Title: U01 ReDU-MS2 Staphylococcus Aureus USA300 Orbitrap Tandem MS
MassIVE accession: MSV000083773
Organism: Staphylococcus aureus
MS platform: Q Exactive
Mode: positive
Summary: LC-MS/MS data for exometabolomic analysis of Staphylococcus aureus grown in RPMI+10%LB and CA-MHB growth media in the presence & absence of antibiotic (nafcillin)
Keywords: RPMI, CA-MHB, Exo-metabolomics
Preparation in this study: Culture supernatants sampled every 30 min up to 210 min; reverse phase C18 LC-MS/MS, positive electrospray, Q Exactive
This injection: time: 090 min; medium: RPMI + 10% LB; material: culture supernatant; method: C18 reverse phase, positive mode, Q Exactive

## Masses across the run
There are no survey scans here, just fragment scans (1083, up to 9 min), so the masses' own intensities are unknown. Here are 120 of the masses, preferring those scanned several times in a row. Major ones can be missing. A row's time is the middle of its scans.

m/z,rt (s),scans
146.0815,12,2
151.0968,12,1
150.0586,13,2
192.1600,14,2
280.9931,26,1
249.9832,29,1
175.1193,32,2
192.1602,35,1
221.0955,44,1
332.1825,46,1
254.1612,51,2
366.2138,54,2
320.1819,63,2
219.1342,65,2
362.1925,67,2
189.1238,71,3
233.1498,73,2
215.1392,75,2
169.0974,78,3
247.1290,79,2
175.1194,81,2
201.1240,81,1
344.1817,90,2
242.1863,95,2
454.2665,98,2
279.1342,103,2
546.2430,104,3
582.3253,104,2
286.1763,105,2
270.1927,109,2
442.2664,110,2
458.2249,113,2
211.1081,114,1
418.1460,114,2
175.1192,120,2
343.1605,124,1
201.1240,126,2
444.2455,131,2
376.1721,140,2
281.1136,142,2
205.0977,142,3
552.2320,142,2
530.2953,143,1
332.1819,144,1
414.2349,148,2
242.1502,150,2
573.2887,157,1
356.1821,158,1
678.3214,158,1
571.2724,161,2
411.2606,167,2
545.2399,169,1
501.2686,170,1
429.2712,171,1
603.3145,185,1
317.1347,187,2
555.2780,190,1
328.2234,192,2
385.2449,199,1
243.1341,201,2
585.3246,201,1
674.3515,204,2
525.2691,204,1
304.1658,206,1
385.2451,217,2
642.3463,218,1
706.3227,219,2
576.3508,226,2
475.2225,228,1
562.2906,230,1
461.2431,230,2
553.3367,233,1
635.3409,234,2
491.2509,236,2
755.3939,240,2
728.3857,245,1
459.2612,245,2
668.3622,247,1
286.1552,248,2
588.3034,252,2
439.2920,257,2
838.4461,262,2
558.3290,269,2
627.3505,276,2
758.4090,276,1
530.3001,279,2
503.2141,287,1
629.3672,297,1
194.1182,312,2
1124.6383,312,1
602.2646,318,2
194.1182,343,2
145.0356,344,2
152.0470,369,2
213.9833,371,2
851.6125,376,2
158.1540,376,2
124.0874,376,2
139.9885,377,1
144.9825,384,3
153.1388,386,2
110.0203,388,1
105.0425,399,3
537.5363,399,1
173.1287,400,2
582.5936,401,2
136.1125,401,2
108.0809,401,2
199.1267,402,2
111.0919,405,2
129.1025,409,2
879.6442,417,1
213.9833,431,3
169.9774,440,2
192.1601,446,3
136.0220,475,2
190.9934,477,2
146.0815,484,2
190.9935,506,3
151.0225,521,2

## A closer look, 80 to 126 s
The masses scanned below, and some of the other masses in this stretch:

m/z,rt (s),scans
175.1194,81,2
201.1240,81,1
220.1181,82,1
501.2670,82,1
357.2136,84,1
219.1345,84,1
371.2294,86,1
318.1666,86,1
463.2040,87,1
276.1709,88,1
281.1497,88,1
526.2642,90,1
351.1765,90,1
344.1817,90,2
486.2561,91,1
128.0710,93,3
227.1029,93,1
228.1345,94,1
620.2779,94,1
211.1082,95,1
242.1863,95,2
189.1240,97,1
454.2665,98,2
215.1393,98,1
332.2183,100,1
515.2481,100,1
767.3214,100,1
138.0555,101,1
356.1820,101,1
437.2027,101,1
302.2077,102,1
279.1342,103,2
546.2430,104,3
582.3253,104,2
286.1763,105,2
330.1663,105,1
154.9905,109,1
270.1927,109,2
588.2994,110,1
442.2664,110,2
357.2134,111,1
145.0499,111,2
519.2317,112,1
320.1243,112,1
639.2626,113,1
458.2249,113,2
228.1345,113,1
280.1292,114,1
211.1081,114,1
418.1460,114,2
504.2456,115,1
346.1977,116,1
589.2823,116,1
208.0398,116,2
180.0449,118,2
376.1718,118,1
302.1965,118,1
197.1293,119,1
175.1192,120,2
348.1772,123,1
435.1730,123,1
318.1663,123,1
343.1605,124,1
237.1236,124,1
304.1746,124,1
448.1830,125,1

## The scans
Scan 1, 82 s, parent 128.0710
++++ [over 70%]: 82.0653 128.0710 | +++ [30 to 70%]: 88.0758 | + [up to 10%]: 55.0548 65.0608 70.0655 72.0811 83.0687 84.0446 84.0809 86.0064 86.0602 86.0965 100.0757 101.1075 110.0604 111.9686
Likely formula C6H9NO2 ([M+H]+, ion C6H10NO2+). Estimated probability 0.82. Likely class: Carboxylic acids and derivatives.
Peak formulas, by exact mass: 55.0548 C4H7+ (loss of C2H3NO2); 70.0655 C4H8N+ (loss of C2H2O2); 82.0653 C5H8N+ (loss of CH2O2); 84.0809 C5H10N+ (loss of CO2); 86.0602 C4H8NO+ (loss of C2H2O); 100.0757 C5H10NO+ (loss of CO); 110.0604 C6H8NO+ (loss of H2O); 128.0710 C6H10NO2+ precursor
Chance of each structure for C6H9NO2 [M+H]+: 2,3,4,5-tetrahydropyridine-2-carboxylic acid, O=C(O)C1CCCC=N1 0.11; 4-methyl-2,3-dihydro-1H-pyrrole-2-carboxylic acid, CC1=CNC(C(=O)O)C1 0.06; other 0.83

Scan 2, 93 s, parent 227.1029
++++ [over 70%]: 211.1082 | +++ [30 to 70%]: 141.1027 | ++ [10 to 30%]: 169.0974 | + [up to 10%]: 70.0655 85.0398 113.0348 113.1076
The ion is C10H15N2O4+.

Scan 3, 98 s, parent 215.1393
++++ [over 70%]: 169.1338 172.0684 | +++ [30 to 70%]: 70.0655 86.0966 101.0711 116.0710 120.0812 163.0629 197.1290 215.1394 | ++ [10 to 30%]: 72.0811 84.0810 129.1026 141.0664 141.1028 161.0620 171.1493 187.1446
The ion is C10H19N2O3+. Possibly formed in the source. Estimated probability 1.00.
Peak formulas, by exact mass: 70.0655 C4H8N+; 72.0811 C4H10N+; 84.0810 C5H10N+; 86.0966 C5H12N+; 101.0711 C4H9N2O+; 116.0710 C5H10NO2+ (loss of C5H9NO); 120.0812 C8H10N+; 129.1026 C6H13N2O+ (loss of C4H6O2); 141.0664 C6H9N2O2+ (loss of C4H10O); 141.1028 C7H13N2O+ (loss of C3H6O2); 169.1338 C9H17N2O+ (loss of CH2O2); 171.1493 C9H19N2O+ (loss of CO2); 187.1446 C9H19N2O2+ (loss of CO); 197.1290 C10H17N2O2+ (loss of H2O); 215.1394 C10H19N2O3+ precursor

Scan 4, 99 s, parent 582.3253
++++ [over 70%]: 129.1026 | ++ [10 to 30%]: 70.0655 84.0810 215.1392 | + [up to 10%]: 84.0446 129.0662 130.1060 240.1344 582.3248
The ion is C26H44N7O8+. Estimated probability 0.93. Likely class: Polypeptides.
Peak formulas, by exact mass: 70.0655 C4H8N+; 84.0446 C4H6NO+; 84.0810 C5H10N+; 129.0662 C5H9N2O2+; 129.1026 C6H13N2O+; 215.1392 C10H19N2O3+; 240.1344 C11H18N3O3+; 582.3248 C26H44N7O8+ precursor

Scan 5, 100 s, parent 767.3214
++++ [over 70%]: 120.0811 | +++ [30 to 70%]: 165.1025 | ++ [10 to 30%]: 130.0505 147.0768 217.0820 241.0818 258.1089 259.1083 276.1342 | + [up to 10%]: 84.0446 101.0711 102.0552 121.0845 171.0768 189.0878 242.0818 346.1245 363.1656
The ion is C32H47N8O14+. Estimated probability 0.99. Likely class: Polypeptides.
Peak formulas, by exact mass: 84.0446 C4H6NO+; 101.0711 C4H9N2O+; 102.0552 C4H8NO2+; 120.0811 C8H10N+; 130.0505 C5H8NO3+; 147.0768 C5H11N2O3+; 165.1025 C9H13N2O+; 171.0768 C7H11N2O3+; 217.0820 C8H13N2O5+; 241.0818 C10H13N2O5+; 242.0818 C14H12NO3+; 258.1089 C10H16N3O5+; 259.1083 C14H15N2O3+; 276.1342 C14H18N3O3+

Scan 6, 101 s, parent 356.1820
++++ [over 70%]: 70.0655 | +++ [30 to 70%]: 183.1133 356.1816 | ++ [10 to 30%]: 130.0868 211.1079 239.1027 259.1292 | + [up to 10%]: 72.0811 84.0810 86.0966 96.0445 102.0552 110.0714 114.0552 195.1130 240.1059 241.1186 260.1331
Likely formula C16H25N3O6 ([M+H]+, ion C16H26N3O6+). Estimated probability 0.95.
Peak formulas, by exact mass: 70.0655 C4H8N+; 72.0811 C4H10N+; 84.0810 C5H10N+; 86.0966 C5H12N+; 96.0445 C5H6NO+; 102.0552 C4H8NO2+; 114.0552 C5H8NO2+; 130.0868 C6H12NO2+; 183.1133 C9H15N2O2+; 195.1130 C10H15N2O2+; 211.1079 C10H15N2O3+; 239.1027 C11H15N2O4+; 259.1292 C11H19N2O5+ (loss of C5H7NO); 356.1816 C16H26N3O6+ precursor

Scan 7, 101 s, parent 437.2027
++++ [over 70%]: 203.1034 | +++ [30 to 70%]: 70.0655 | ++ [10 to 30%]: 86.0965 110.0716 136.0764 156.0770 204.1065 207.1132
Likely formula C20H28N4O7 ([M+H]+, ion C20H29N4O7+). Estimated probability 0.98. Likely class: Polypeptides.
Peak formulas, by exact mass: 70.0655 C4H8N+; 86.0965 C5H12N+; 110.0716 C5H8N3+; 136.0764 C8H10NO+; 156.0770 C6H10N3O2+; 203.1034 C8H15N2O4+; 207.1132 C11H15N2O2+
Chance of each structure for C20H28N4O7 [M+H]+: CC(NC(=O)C(N)Cc1ccc(O)cc1)C(=O)N1CCCC1C(=O)NC(CO)C(=O)O (in silico) 0.10; CC(N)C(=O)NC(Cc1ccc(O)cc1)C(=O)N1CCCC1C(=O)NC(CO)C(=O)O (in silico) 0.06; other 0.84

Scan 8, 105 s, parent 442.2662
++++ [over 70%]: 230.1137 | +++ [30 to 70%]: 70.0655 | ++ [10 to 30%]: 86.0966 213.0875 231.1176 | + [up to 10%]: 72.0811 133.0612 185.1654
Likely formula C20H35N5O6 ([M+H]+, ion C20H36N5O6+). Estimated probability 1.00.
Peak formulas, by exact mass: 70.0655 C4H8N+; 72.0811 C4H10N+; 86.0966 C5H12N+; 133.0612 C4H9N2O3+; 185.1654 C10H21N2O+; 213.0875 C9H13N2O4+; 230.1137 C9H16N3O4+
Chance of each structure for C20H35N5O6 [M+H]+: CC(C)CC(N)C(=O)NC(C(=O)N1CCCC1C(=O)NC(CC(N)=O)C(=O)O)C(C)C (in silico) 0.07; CCC(C)C(N)C(=O)NC(C(=O)N1CCCC1C(=O)NC(CC(N)=O)C(=O)O)C(C)C (in silico) 0.04; other 0.89

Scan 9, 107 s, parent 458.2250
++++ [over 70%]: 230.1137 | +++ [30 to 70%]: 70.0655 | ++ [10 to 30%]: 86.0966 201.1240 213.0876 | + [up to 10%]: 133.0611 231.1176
The ion is C19H32N5O8+. Estimated probability 1.00. Likely class: Polypeptides.
Peak formulas, by exact mass: 70.0655 C4H8N+; 86.0966 C5H12N+; 133.0611 C4H9N2O3+; 201.1240 C9H17N2O3+; 213.0876 C9H13N2O4+; 230.1137 C9H16N3O4+

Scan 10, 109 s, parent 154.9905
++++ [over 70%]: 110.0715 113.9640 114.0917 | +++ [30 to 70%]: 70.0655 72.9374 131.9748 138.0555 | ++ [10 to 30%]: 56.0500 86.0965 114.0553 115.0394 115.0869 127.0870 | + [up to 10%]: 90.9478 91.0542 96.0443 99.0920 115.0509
Probably not a sample metabolite as such: iron adduct ion, FeC4H7N2O+. This scan alone may not settle the call. Estimated probability 0.90.

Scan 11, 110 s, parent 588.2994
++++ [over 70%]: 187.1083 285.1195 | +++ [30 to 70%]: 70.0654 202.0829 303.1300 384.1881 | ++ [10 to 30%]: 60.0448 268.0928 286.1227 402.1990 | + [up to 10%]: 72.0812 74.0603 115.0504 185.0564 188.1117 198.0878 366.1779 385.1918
Likely formula C24H41N7O10 ([M+H]+, ion C24H42N7O10+). Estimated probability 0.98. Likely class: Carboxylic acids and derivatives.
Peak formulas, by exact mass: 60.0448 C2H6NO+; 70.0654 C4H8N+; 72.0812 C4H10N+; 74.0603 C3H8NO+; 115.0504 C4H7N2O2+; 185.0564 C7H9N2O4+; 187.1083 C8H15N2O3+; 198.0878 C8H12N3O3+; 202.0829 C7H12N3O4+; 268.0928 C11H14N3O5+; 402.1990 C16H28N5O7+

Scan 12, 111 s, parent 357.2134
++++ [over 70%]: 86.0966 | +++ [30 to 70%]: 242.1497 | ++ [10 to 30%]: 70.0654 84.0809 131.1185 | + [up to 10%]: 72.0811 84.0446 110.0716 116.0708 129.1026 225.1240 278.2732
[M+H]+ of C16H28N4O5; a weak lead is Ile-Gln-Pro, CCC(C)C(N)C(=O)NC(CCC(N)=O)C(=O)N1CCCC1C(=O)O or something close to it. Estimated probability 0.51. Likely class: Carboxylic acids and derivatives.
Peak formulas, by exact mass: 70.0654 C4H8N+; 84.0446 C4H6NO+; 84.0809 C5H10N+; 86.0966 C5H12N+; 116.0708 C5H10NO2+; 129.1026 C6H13N2O+; 131.1185 C6H15N2O+; 225.1240 C11H17N2O3+; 242.1497 C11H20N3O3+

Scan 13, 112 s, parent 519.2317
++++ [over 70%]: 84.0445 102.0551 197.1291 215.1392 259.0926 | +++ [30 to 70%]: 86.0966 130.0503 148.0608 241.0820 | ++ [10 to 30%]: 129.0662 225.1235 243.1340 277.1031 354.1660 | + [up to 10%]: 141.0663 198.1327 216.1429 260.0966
Likely formula C21H34N4O11 ([M+H]+, ion C21H35N4O11+). Estimated probability 1.00. Likely class: Polypeptides.
Peak formulas, by exact mass: 84.0445 C4H6NO+; 86.0966 C5H12N+; 102.0551 C4H8NO2+; 129.0662 C5H9N2O2+; 130.0503 C5H8NO3+; 141.0663 C6H9N2O2+; 148.0608 C5H10NO4+; 197.1291 C10H17N2O2+; 215.1392 C10H19N2O3+; 225.1235 C11H17N2O3+; 241.0820 C10H13N2O5+; 243.1340 C11H19N2O4+; 259.0926 C10H15N2O6+; 277.1031 C10H17N2O7+; 354.1660 C16H24N3O6+
Chance of each structure for C21H34N4O11 [M+H]+: CC(C)CC(NC(=O)C(N)CCC(=O)O)C(=O)NC(CCC(=O)O)C(=O)NC(CCC(=O)O)C(=O)O (in silico) 0.15; other 0.85

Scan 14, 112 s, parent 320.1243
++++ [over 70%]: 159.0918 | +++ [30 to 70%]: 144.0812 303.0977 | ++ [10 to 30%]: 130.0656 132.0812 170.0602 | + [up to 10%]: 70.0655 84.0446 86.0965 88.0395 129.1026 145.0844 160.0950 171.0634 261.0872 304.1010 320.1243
[M+H]+ of C15H17N3O5; probably Tryptophyl-Aspartate, NC(Cc1c[nH]c2ccccc12)C(=O)NC(CC(=O)O)C(=O)O or a near isomer. Estimated probability 0.71. Likely class: Carboxylic acids and derivatives.
Peak formulas, by exact mass: 70.0655 C4H8N+; 84.0446 C4H6NO+; 86.0965 C5H12N+; 88.0395 C3H6NO2+; 129.1026 C6H13N2O+; 130.0656 C9H8N+; 132.0812 C9H10N+; 144.0812 C10H10N+; 159.0918 C10H11N2+; 170.0602 C11H8NO+; 303.0977 C15H15N2O5+ (loss of NH3); 320.1243 C15H18N3O5+ precursor

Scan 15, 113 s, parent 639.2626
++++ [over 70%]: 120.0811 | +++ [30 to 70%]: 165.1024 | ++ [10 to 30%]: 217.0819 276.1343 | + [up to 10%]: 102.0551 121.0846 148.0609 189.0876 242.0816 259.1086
[M+H]+ of C27H38N6O12; a weak lead is NC(=O)CCC(NC(=O)C(N)Cc1ccccc1)C(=O)NC(CO)C(=O)NC(CCC(=O)O)C(=O)NC(CCC(=O)O)C(=O)O or something close to it. Estimated probability 0.69. Likely class: Carboxylic acids and derivatives.
Peak formulas, by exact mass: 102.0551 C4H8NO2+; 120.0811 C8H10N+; 148.0609 C5H10NO4+; 165.1024 C9H13N2O+; 189.0876 C7H13N2O4+; 217.0819 C8H13N2O5+; 259.1086 C14H15N2O3+; 276.1343 C14H18N3O3+

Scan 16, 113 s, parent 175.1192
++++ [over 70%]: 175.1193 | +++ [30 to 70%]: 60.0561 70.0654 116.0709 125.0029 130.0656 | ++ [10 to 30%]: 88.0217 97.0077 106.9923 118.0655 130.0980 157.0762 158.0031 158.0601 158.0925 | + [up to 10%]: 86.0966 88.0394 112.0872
Likely Arginine, NC(N)=NCCCC(N)C(=O)O (C6H14N4O2, [M+H]+). Estimated probability 0.90. Likely class: Carboxylic acids and derivatives.
Peak formulas, by exact mass: 70.0654 C4H8N+; 86.0966 C5H12N+ (loss of CH3N3O2); 88.0394 C3H6NO2+ (loss of C3H9N3); 112.0872 C5H10N3+ (loss of CH5NO2); 116.0709 C5H10NO2+ (*CCCC(N)C(=O)O); 130.0980 C5H12N3O+ (loss of CH3NO); 158.0925 C6H12N3O2+ (loss of NH3); 175.1193 C6H15N4O2+ precursor
Chance of each structure for C6H14N4O2 [M+H]+: Arginine, NC(N)=NCCCC(N)C(=O)O 0.90; other 0.10

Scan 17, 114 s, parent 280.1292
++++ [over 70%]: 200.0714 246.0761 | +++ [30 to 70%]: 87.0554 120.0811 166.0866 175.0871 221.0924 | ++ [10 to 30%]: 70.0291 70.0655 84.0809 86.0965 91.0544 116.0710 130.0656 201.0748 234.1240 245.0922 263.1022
C13H17N3O4, seen as [M+H]+. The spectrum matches asparaginyl-phenylalanine, c1ccc(CC(NC(=O)C(N)CC(N)=O)C(=O)O)cc1 (MSI level 2). Compound class: Organic acids and derivatives / Carboxylic acids and derivatives.
Peak formulas, by exact mass: 70.0291 C3H4NO+; 70.0655 C4H8N+; 84.0809 C5H10N+; 86.0965 C5H12N+; 87.0554 C3H7N2O+; 91.0544 C7H7+ benzyl/tropylium; 120.0811 C8H10N+ phenylalanine immonium; 130.0656 C9H8N+; 166.0866 C9H12NO2+ (*NC(Cc1ccccc1)C(=O)O); 175.0871 C10H11N2O+; 200.0714 C12H10NO2+; 221.0924 C11H13N2O3+ (*C(N)C(=O)NC(Cc1ccccc1)C(=O)O); 234.1240 C12H16N3O2+ (loss of CH2O2); 245.0922 C13H13N2O3+ (loss of H2O + NH3); 263.1022 C13H15N2O4+ (loss of NH3)

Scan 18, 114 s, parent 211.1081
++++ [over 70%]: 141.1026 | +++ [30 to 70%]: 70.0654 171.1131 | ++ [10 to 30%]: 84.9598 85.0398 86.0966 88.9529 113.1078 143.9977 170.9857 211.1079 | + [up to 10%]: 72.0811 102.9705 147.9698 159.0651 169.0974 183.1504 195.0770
The ion is C10H15N2O3+. Another ion of the same compound would help confirm this. Estimated probability 0.96.
Peak formulas, by exact mass: 70.0654 C4H8N+; 72.0811 C4H10N+; 85.0398 C3H5N2O+; 86.0966 C5H12N+; 113.1078 C6H13N2+ (loss of C4H2O3); 141.1026 C7H13N2O+ (loss of C3H2O2); 169.0974 C8H13N2O2+ (loss of C2H2O); 195.0770 C9H11N2O3+ (loss of CH4); 211.1079 C10H15N2O3+ precursor

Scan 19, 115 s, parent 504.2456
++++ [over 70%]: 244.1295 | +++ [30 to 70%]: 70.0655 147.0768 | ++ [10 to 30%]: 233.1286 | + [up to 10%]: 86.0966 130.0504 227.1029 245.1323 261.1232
The ion is C24H34N5O7+. Estimated probability 1.00. Likely class: Polypeptides.
Peak formulas, by exact mass: 70.0655 C4H8N+; 130.0504 C5H8NO3+; 147.0768 C5H11N2O3+; 227.1029 C10H15N2O4+; 233.1286 C13H17N2O2+; 244.1295 C10H18N3O4+; 261.1232 C14H17N2O3+

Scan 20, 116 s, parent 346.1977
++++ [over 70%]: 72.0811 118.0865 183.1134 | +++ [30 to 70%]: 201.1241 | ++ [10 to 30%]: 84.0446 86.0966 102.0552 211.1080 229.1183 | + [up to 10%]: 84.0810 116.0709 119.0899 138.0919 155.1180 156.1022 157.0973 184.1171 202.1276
[M+H]+ of C15H27N3O6; a weak lead is Glu-Val-Val, CC(C)C(NC(=O)C(NC(=O)C(N)CCC(=O)O)C(C)C)C(=O)O or something close to it. Estimated probability 0.61. Likely class: Polypeptides.
Peak formulas, by exact mass: 72.0811 C4H10N+; 84.0446 C4H6NO+; 86.0966 C5H12N+; 102.0552 C4H8NO2+; 116.0709 C5H10NO2+; 118.0865 C5H12NO2+; 138.0919 C8H12NO+; 156.1022 C8H14NO2+; 183.1134 C9H15N2O2+; 201.1241 C9H17N2O3+; 211.1080 C10H15N2O3+; 229.1183 C10H17N2O4+

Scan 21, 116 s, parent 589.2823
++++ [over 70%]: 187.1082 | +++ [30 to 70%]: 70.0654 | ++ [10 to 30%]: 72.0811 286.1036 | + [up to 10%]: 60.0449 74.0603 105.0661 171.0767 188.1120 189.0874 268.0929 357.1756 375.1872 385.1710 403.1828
Likely formula C24H40N6O11 ([M+H]+, ion C24H41N6O11+). This scan alone may not settle the call. Estimated probability 0.80.
Peak formulas, by exact mass: 70.0654 C4H8N+; 72.0811 C4H10N+; 105.0661 C3H9N2O2+; 187.1082 C8H15N2O3+; 286.1036 C11H16N3O6+; 385.1710 C15H29O11+; 403.1828 C16H27N4O8+

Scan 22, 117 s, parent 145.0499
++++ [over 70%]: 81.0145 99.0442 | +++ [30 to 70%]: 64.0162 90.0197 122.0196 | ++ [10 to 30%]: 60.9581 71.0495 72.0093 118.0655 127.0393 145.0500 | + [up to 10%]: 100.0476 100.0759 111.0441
The ion is C6H9O4+. Much of the strong signal is not assigned to this ion.

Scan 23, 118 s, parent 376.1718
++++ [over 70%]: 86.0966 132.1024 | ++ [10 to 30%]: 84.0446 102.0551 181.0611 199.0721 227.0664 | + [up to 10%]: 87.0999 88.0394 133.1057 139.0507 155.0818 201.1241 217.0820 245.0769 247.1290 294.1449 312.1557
[M+H]+ of C15H25N3O8; a weak lead is Glu-Asp-Ile, CCC(C)C(NC(=O)C(CC(=O)O)NC(=O)C(N)CCC(=O)O)C(=O)O or something close to it. Estimated probability 0.52. Likely class: Polypeptides.
Peak formulas, by exact mass: 84.0446 C4H6NO+; 86.0966 C5H12N+; 88.0394 C3H6NO2+; 102.0551 C4H8NO2+; 132.1024 C6H14NO2+; 155.0818 C7H11N2O2+; 181.0611 C8H9N2O3+; 199.0721 C8H11N2O4+; 201.1241 C9H17N2O3+; 217.0820 C8H13N2O5+; 227.0664 C9H11N2O5+; 245.0769 C9H13N2O6+; 247.1290 C10H19N2O5+; 312.1557 C14H22N3O5+ (loss of CH2O2 + H2O)
Chance of each structure for C15H25N3O8 [M+H]+: Glu-Asp-Ile, CCC(C)C(NC(=O)C(CC(=O)O)NC(=O)C(N)CCC(=O)O)C(=O)O 0.28; Glu-Asp-Leu, CC(C)CC(NC(=O)C(CC(=O)O)NC(=O)C(N)CCC(=O)O)C(=O)O 0.05; other 0.67

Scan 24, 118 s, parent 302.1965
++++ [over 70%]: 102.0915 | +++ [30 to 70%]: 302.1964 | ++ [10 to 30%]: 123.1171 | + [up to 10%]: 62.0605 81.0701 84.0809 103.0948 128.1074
[M+H]+ of C15H27NO5; best candidate, uncertain: CC1(C)CC(OC(=O)CCC(=O)O)CC(C)(C)N1CCO. Estimated probability 0.66.
Peak formulas, by exact mass: 62.0605 C2H8NO+; 81.0701 C6H9+; 102.0915 C5H12NO+; 123.1171 C9H15+; 302.1964 C15H28NO5+ precursor
Chance of each structure for C15H27NO5 [M+H]+: CC1(C)CC(OC(=O)CCC(=O)O)CC(C)(C)N1CCO 0.66; CC1(C)CC(O)CC(C)(C)N1CCOC(=O)CCC(=O)O 0.05; CCON1C(C)(C)CC(OC(=O)CCC(=O)O)CC1(C)C 0.04; CC(O)N1C(C)(C)CC(OC(=O)CCC(=O)O)CC1(C)C 0.03; other 0.22

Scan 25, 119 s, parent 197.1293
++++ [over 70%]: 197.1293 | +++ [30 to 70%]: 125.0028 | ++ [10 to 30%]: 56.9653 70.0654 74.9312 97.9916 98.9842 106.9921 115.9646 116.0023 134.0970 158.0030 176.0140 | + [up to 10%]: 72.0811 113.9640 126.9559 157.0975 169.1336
Best ion formula, uncertain: C10H17N2O2+. This scan alone may not settle the call. Much of the strong signal is not assigned to this ion.

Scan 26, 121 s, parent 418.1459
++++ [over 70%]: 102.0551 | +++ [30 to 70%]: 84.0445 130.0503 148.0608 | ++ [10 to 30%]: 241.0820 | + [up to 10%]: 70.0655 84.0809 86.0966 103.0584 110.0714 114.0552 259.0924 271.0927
Likely formula C16H23N3O10 ([M+H]+, ion C16H24N3O10+). Estimated probability 0.79.
Peak formulas, by exact mass: 84.0445 C4H6NO+; 86.0966 C5H12N+; 102.0551 C4H8NO2+; 114.0552 C5H8NO2+; 130.0503 C5H8NO3+; 148.0608 C5H10NO4+; 241.0820 C10H13N2O5+; 271.0927 C11H15N2O6+

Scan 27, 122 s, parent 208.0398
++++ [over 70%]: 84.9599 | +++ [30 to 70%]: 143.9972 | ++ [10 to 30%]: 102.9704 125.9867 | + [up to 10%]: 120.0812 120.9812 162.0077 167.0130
Probably not a sample metabolite as such: calcium adduct ion, CaC7H10N3O2+. Estimated probability 0.80.

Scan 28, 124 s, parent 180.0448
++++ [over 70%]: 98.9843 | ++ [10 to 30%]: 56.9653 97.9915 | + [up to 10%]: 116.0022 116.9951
Probably not a sample metabolite as such: calcium adduct ion, CaC6H10N3O+. This scan alone may not settle the call. Estimated probability 0.72.

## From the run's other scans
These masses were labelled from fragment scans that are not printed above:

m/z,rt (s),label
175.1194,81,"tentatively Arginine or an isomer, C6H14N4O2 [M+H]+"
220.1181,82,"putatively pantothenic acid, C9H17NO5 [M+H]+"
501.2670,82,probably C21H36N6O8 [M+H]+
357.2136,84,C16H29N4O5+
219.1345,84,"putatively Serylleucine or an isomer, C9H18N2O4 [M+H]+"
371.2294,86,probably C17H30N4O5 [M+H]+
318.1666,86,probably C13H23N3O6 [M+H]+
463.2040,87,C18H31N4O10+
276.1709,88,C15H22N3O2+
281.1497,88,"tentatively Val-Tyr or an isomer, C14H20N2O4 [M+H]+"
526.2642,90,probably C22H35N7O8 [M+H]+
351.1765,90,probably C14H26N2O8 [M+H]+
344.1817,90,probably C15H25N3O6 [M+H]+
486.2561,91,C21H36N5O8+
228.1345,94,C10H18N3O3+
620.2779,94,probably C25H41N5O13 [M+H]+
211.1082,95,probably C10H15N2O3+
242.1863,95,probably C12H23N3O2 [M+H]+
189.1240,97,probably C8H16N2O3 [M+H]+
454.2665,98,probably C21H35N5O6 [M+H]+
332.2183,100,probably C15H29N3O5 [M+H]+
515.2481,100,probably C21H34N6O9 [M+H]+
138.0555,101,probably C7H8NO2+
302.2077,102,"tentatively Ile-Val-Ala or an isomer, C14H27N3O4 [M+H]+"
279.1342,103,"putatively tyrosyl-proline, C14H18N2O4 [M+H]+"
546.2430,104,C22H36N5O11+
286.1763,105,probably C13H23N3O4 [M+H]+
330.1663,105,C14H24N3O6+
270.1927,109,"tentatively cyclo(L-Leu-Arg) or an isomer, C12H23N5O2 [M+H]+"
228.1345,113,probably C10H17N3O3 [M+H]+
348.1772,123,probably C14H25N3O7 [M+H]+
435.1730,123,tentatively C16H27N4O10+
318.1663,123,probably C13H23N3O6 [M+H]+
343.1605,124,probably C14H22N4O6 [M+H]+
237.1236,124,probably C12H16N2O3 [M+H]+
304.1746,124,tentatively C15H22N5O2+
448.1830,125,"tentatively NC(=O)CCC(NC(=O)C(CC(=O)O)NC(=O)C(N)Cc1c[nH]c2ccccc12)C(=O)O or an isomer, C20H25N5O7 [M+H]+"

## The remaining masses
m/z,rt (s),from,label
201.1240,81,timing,probably [M+H-H2O]+ of the molecule that gives 219.1345 (putatively Serylleucine or an isomer)
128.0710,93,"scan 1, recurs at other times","probably C6H9NO2 [M+H]+ (perhaps background, or a peak's tail)"
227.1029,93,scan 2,probably C10H15N2O4+
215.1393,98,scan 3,C10H19N2O3+
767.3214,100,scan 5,C32H47N8O14+
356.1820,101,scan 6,probably C16H25N3O6 [M+H]+
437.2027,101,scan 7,probably C20H28N4O7 [M+H]+
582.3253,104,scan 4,C26H44N7O8+
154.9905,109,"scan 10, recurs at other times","probably an iron adduct ion (perhaps background, or a peak's tail)"
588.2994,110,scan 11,probably C24H41N7O10 [M+H]+
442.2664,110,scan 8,probably C20H35N5O6 [M+H]+
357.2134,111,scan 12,"tentatively Ile-Gln-Pro or an isomer, C16H28N4O5 [M+H]+"
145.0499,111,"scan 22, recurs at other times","probably C6H9O4+ (the spectrum may be mixed) (perhaps background, or a peak's tail)"
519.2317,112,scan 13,probably C21H34N4O11 [M+H]+
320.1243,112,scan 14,"likely Tryptophyl-Aspartate or an isomer, C15H17N3O5 [M+H]+"
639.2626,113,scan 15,"tentatively NC(=O)CCC(NC(=O)C(N)Cc1ccccc1)C(=O)NC(CO)C(=O)NC(CCC(=O)O)C(=O)NC(CCC(=O)O)C(=O)O or an isomer, C27H38N6O12 [M+H]+"
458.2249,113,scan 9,C19H32N5O8+
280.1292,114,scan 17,"putatively asparaginyl-phenylalanine, C13H17N3O4 [M+H]+"
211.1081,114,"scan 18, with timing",probably [M+H-NH3]+ of the molecule that gives 228.1345 (C10H17N3O3)
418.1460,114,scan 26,probably C16H23N3O10 [M+H]+
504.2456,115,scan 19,C24H34N5O7+
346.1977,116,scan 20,"tentatively Glu-Val-Val or an isomer, C15H27N3O6 [M+H]+"
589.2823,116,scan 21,probably C24H40N6O11 [M+H]+
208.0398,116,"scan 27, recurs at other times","probably a calcium adduct ion (perhaps background, or a peak's tail)"
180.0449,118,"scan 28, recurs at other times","probably a calcium adduct ion (perhaps background, or a peak's tail)"
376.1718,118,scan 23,"tentatively Glu-Asp-Ile or an isomer, C15H25N3O8 [M+H]+"
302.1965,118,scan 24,"tentatively CC1(C)CC(OC(=O)CCC(=O)O)CC(C)(C)N1CCO, C15H27NO5 [M+H]+, usually a lab contaminant"
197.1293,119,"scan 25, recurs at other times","tentatively C10H17N2O2+ (the spectrum may be mixed) (perhaps background, or a peak's tail)"
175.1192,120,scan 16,"likely Arginine, C6H14N4O2 [M+H]+"

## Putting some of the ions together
- At 84 s, 2 masses probably come from one molecule, putatively Serylleucine or an isomer (C9H18N2O4): 219.1345 [M+H]+ and 201.1240 [M+H-H2O]+.
- At 113 s, 2 masses probably come from one molecule, C10H17N3O3: 228.1345 [M+H]+ and 211.1081 [M+H-NH3]+.